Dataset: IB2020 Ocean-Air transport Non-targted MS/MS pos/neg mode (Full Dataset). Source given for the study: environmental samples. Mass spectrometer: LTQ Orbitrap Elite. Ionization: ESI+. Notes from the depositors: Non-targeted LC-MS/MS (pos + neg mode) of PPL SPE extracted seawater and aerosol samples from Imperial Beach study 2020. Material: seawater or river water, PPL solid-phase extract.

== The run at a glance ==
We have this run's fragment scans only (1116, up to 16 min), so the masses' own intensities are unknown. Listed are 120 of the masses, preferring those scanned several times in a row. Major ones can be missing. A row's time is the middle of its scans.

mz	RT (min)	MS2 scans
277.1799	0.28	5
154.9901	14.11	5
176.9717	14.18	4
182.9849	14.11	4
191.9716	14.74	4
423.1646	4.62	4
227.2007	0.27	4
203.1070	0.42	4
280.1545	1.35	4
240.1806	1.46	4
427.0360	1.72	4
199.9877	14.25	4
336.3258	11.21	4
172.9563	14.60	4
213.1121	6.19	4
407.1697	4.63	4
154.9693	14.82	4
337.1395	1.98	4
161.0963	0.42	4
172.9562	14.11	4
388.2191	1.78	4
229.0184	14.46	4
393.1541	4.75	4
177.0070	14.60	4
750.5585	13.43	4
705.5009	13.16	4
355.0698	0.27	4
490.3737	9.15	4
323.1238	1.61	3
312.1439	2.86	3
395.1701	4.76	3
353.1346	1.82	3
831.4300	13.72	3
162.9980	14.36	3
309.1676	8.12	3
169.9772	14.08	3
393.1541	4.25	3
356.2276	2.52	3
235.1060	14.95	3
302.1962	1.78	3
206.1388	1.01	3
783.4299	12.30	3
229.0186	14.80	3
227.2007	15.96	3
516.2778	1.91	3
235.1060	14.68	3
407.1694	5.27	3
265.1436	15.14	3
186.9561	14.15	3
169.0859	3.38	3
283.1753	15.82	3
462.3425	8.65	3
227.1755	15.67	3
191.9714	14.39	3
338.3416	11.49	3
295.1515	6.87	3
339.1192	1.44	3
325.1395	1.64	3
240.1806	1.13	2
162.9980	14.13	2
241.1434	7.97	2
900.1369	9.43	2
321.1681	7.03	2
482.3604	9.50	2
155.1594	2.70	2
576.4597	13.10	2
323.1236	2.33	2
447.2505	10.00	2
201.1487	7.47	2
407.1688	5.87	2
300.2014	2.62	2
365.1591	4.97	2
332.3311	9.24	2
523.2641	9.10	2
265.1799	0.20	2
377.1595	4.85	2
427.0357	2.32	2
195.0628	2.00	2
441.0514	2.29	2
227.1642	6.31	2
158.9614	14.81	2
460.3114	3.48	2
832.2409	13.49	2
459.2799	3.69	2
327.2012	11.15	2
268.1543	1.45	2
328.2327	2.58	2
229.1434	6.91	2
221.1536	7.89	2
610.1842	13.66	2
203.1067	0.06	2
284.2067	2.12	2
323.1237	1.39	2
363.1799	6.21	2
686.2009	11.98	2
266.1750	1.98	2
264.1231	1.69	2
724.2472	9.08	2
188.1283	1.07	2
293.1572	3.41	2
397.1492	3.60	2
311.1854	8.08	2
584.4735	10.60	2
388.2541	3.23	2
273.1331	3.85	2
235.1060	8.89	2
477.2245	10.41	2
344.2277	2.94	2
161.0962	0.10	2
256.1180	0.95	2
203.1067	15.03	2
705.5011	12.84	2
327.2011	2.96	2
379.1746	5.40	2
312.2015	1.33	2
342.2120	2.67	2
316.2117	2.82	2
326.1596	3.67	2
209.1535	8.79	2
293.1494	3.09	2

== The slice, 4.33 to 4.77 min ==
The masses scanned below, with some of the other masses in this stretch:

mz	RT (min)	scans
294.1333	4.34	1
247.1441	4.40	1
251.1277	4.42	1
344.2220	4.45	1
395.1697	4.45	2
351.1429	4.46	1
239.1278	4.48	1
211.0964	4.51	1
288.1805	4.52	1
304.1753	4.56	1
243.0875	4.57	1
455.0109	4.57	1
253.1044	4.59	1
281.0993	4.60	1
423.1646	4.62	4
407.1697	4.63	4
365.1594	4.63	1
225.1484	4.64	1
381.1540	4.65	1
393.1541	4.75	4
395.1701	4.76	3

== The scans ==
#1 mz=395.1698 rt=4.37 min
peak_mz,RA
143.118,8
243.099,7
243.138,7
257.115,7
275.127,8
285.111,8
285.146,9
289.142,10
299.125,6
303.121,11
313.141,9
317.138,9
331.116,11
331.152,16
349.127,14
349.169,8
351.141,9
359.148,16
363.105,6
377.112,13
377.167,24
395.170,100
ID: Ion C20H27O8+, likely [M+H]+ of C20H26O8; structure open. Confidence 0.93.
Fragment ions:
- 395.170 C20H27O8+ (precursor)
- 359.148 C20H23O6+ (2 H2O lost)
- 349.127 C18H21O7+ (C2H6O lost)
- 331.152 C19H23O5+ (CH2O2 + H2O lost)
- 331.116 C18H19O6+
- 313.141 C19H21O4+
- 303.121 C17H19O5+ (C3H8O3 lost)
- 289.142 C17H21O4+
- 285.111 C17H17O4+
- 275.127 C16H19O4+
- 257.115 C16H17O3+
- 243.138 C16H19O2+

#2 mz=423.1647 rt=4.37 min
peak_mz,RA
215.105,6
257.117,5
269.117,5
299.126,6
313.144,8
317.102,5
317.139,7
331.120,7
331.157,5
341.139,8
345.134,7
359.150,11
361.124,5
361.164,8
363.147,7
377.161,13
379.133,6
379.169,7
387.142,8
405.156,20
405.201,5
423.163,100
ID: Ion formula C21H27O9+; adduct and structure open. This scan alone may not settle the call.

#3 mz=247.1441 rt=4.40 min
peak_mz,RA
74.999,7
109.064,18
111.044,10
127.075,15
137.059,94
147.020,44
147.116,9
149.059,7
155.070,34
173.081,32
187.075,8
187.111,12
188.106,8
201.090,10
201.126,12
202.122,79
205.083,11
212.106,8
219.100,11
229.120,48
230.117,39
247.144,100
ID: Tentative composition C14H19N2O2+. Confidence 0.84.
Fragment ions:
- 247.144 C14H19N2O2+ (precursor)
- 230.117 C14H16NO2+ (NH3 lost)
- 212.106 C14H14NO+ (H2O + NH3 lost)
- 202.122 C13H16NO+ (CH3NO lost)
- 201.090 C13H13O2+ (CH6N2 lost)
- 188.106 C12H14NO+ (C2H5NO lost)
- 187.111 C13H15O+ (CH4N2O lost)
- 187.075 C12H11O2+ (C2H8N2 lost)
- 149.059 C9H9O2+ (C5H10N2 lost)
- 147.116 C11H15+
- 137.059 C8H9O2+
- 127.075 C7H11O2+
- 111.044 C6H7O2+
- 109.064 C7H9O+

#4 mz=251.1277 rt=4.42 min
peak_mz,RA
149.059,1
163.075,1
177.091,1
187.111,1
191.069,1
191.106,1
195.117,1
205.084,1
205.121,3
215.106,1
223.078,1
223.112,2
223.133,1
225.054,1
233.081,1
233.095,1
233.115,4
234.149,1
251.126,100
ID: Ion C14H19O4+, likely [M+H]+ of C14H18O4; structure open. Confidence 0.89.
Fragment ions:
- 251.126 C14H19O4+ (precursor)
- 233.115 C14H17O3+ (H2O lost)
- 223.133 C13H19O3+ (CO lost)
- 215.106 C14H15O2+ (2 H2O lost)
- 205.121 C13H17O2+ (CH2O2 lost)
- 205.084 C12H13O3+ (C2H6O lost)
- 191.106 C12H15O2+ (C2H4O2 lost)
- 191.069 C11H11O3+ (C3H8O lost)
- 187.111 C13H15O+ (CH2O2 + H2O lost)
- 177.091 C11H13O2+ (C3H6O2 lost)
- 163.075 C10H11O2+ (C4H8O2 lost)
- 149.059 C9H9O2+

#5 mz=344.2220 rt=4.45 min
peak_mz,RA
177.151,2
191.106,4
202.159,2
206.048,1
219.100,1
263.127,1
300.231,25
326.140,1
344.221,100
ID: Tentative composition C21H30NO3+. Confidence 0.69.
Candidates for C21H29NO3 [M+H]+, with the chance of each:
- CCc1cc(CCC2(C3CCCC3)CC(O)=CC(=O)O2)cc(CC)n1: 10%
- something else: 90%
Fragment ions:
- 344.221 C21H30NO3+ (precursor)
- 300.231 C20H30NO+ (CO2 lost)
- 219.100 C13H15O3+
- 202.159 C14H20N+
- 191.106 C12H15O2+

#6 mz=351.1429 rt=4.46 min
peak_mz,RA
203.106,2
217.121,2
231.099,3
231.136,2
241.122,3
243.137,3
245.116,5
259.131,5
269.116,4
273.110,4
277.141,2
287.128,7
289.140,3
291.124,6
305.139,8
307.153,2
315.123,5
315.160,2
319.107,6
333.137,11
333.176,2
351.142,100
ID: Ion formula C18H23O7+; adduct and structure open. This scan alone may not settle the call.

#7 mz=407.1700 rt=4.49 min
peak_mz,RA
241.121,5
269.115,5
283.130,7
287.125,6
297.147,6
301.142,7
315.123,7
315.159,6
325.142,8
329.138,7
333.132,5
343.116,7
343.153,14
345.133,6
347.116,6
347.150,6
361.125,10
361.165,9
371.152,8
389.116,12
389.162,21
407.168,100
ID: Ion C21H27O8+, likely [M+H]+ of C21H26O8; structure open.

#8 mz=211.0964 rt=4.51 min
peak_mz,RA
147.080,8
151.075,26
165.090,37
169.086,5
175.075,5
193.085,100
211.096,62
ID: Ion C11H15O4+, likely [M+H]+ of C11H14O4; structure open. Confidence 0.98.
Candidates for C11H14O4 [M+H]+, with the chance of each:
- Methylxanthoxylin, COc1cc(OC)c(C(C)=O)c(O)c1C: 15%
- Bancroftinone, COc1cc(O)c(C(C)=O)c(OC)c1C: 11%
- Dehydromadisone, CCc1c(O)cc(OC)c(C(C)=O)c1O: 5%
- something else: 69%
Fragment ions:
- 211.096 C11H15O4+ (precursor)
- 193.085 C11H13O3+ (H2O lost)
- 175.075 C11H11O2+ (2 H2O lost)
- 169.086 C9H13O3+ (C2H2O lost)
- 165.090 C10H13O2+ (CH2O2 lost)
- 151.075 C9H11O2+ (C2H4O2 lost)
- 147.080 C10H11O+ (CH2O2 + H2O lost)

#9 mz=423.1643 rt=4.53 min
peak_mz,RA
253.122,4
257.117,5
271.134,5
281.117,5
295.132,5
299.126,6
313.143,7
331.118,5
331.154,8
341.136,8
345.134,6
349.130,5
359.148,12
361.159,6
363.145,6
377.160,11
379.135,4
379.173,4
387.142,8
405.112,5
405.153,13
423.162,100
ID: Ion C21H27O9+, likely [M+H]+ of C21H26O9; structure open. Confidence 0.78.
Fragment ions:
- 423.162 C21H27O9+ (precursor)
- 405.153 C21H25O8+ (H2O lost)
- 387.142 C21H23O7+ (2 H2O lost)
- 379.173 C20H27O7+ (CO2 lost)
- 359.148 C20H23O6+ (CH2O2 + H2O lost)
- 341.136 C20H21O5+
- 299.126 C18H19O4+
- 295.132 C19H19O3+
- 281.117 C18H17O3+
- 257.117 C16H17O3+

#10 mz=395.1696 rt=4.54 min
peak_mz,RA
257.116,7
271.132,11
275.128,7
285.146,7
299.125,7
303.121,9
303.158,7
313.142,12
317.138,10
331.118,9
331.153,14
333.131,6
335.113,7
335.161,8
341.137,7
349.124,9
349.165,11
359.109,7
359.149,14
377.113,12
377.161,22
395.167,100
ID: Ion C20H27O8+, likely [M+H]+ of C20H26O8; structure open.

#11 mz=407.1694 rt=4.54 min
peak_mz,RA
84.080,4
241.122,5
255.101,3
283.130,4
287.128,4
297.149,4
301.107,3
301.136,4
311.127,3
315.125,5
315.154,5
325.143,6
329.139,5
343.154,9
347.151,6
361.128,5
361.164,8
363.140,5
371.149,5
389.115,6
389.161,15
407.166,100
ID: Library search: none. No formula scored well. Small ions: 84.080 C5H10N+. Possible markers: 84.080 (lysine or pipecolate immonium).

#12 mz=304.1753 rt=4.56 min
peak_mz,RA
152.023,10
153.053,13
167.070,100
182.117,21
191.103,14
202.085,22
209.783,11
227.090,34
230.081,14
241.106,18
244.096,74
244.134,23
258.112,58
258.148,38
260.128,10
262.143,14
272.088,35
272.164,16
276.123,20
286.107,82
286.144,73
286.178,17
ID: Tentative composition C14H26NO6+. Another ion of the same compound would help confirm this.

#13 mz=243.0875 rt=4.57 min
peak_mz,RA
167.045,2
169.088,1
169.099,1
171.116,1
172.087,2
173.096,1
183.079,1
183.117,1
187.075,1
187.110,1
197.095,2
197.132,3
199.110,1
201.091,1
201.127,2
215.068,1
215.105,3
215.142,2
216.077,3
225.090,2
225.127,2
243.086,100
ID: Ion formula C12H11N4O2+; adduct and structure open. This scan alone may not settle the call.

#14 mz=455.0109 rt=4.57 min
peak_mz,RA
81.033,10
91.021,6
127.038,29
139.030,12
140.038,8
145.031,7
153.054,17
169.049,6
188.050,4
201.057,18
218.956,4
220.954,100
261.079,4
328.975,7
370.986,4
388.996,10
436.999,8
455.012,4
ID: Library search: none. No formula scored well. Small ions: 169.049 C8H9O4+, 153.054 C8H9O3+, 127.038 C6H7O3+, 81.033 C5H5O+.

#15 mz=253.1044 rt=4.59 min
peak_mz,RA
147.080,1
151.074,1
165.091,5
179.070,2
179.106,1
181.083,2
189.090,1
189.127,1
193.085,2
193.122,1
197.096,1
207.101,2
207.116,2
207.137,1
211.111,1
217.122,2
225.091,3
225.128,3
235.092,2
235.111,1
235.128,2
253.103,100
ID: Tentative composition C11H18NaO5+. This spectrum alone may not be enough to confirm it.

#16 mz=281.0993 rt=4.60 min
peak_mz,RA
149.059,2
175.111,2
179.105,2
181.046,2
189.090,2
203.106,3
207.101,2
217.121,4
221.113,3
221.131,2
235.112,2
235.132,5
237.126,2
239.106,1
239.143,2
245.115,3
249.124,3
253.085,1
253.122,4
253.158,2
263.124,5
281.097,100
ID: Ion formula C12H18NaO6+; adduct and structure open. Another ion of the same compound would help confirm this.

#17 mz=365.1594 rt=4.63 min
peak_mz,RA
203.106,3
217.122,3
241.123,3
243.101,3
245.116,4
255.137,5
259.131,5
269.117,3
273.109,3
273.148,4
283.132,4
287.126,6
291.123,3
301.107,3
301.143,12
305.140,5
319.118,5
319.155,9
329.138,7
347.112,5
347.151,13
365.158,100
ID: Ion C19H25O7+, likely [M+H]+ of C19H24O7; structure open.

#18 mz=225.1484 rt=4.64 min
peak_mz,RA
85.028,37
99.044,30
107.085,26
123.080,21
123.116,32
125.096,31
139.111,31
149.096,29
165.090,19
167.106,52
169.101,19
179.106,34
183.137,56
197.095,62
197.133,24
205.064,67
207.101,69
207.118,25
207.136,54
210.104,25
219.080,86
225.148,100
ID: Ion formula C13H21O3+; adduct and structure open. Confidence 0.94.
Candidates for C13H20O3 [M+H]+, with the chance of each:
- CC(=O)C=CC1C(C)(C)CCC(=O)C1(C)O: 15%
- Annuionone A, CC(=O)CCC1C2(C)COC1(C)CC(=O)C2: 11%
- CC(=O)CC(=O)C1=C(C)CC(O)CC1(C)C: 6%
- something else: 68%
Fragment ions:
- 225.148 C13H21O3+ (precursor)
- 207.136 C13H19O2+ (H2O lost)
- 183.137 C11H19O2+ (C2H2O lost)
- 179.106 C11H15O2+ (C2H6O lost)
- 167.106 C10H15O2+ (C3H6O lost)
- 165.090 C10H13O2+ (C3H8O lost)
- 149.096 C10H13O+ (C3H8O2 lost)
- 139.111 C9H15O+ (C4H6O2 lost)
- 125.096 C8H13O+
- 123.116 C9H15+
- 123.080 C8H11O+
- 107.085 C8H11+
- 99.044 C5H7O2+
- 85.028 C4H5O2+

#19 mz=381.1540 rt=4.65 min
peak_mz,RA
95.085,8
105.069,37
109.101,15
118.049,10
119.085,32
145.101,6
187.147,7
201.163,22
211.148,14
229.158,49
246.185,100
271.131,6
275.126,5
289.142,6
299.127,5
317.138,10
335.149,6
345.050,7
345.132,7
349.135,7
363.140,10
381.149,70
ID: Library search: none. No formula scored well. Small ions: 145.101 C11H13+, 119.085 C9H11+, 118.049 C4H8NO3+, 109.101 C8H13+, 105.069 C8H9+, 95.085 C7H11+.

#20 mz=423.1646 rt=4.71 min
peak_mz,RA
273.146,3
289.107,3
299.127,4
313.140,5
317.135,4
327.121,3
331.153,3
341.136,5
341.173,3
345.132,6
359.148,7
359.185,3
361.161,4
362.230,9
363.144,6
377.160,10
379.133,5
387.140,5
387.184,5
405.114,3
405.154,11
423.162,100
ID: Ion formula C21H27O9+; adduct and structure open.

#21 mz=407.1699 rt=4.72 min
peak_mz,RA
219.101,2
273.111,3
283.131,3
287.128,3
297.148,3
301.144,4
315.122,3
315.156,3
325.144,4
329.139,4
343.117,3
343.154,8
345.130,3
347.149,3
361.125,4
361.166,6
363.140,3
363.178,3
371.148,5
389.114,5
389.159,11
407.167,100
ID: Ion C21H27O8+, likely [M+H]+ of C21H26O8; structure open.

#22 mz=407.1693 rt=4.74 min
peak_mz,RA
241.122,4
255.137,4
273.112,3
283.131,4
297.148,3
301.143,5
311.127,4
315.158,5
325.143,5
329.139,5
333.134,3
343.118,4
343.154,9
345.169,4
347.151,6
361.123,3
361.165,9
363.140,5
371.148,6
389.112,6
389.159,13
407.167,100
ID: Ion C21H27O8+, likely [M+H]+ of C21H26O8; structure open.

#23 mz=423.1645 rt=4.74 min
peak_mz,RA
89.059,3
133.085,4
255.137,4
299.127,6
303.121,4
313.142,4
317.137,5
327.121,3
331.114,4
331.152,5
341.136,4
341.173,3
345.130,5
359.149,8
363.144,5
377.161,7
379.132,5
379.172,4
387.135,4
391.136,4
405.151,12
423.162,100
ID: Ion C21H27O9+, likely [M+H]+ of C21H26O9; structure open. Confidence 0.78.
Fragment ions:
- 423.162 C21H27O9+ (precursor)
- 391.136 C20H23O8+ (CH4O lost)
- 341.136 C20H21O5+
- 331.152 C19H23O5+ (C2H4O4 lost)
- 327.121 C19H19O5+
- 317.137 C18H21O5+
- 313.142 C19H21O4+
- 303.121 C17H19O5+
- 299.127 C18H19O4+
- 255.137 C17H19O2+
- 133.085 C6H13O3+
- 89.059 C4H9O2+

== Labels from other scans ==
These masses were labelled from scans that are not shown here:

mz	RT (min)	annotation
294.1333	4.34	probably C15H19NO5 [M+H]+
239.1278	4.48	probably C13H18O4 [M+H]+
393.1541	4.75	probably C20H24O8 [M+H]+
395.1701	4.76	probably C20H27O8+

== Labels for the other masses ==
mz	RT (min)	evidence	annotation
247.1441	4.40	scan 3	tentatively C14H19N2O2+
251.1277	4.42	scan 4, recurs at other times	probably C14H18O4 [M+H]+ (perhaps background, or a peak's tail)
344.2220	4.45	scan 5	tentatively C21H30NO3+
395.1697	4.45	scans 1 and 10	probably C20H26O8 [M+H]+
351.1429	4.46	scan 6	probably C18H23O7+
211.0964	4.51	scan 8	probably C11H14O4 [M+H]+
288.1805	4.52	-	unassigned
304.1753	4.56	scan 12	tentatively C14H26NO6+
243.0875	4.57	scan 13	probably C12H11N4O2+
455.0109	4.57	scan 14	unassigned
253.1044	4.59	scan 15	tentatively C11H18NaO5+
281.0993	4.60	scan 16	probably C12H18NaO6+
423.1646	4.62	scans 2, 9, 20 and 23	probably C21H26O9 [M+H]+
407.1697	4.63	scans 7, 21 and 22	probably C21H26O8 [M+H]+
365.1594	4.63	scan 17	probably C19H24O7 [M+H]+
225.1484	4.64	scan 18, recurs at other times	C13H21O3+ (perhaps background, or a peak's tail)
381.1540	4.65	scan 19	unassigned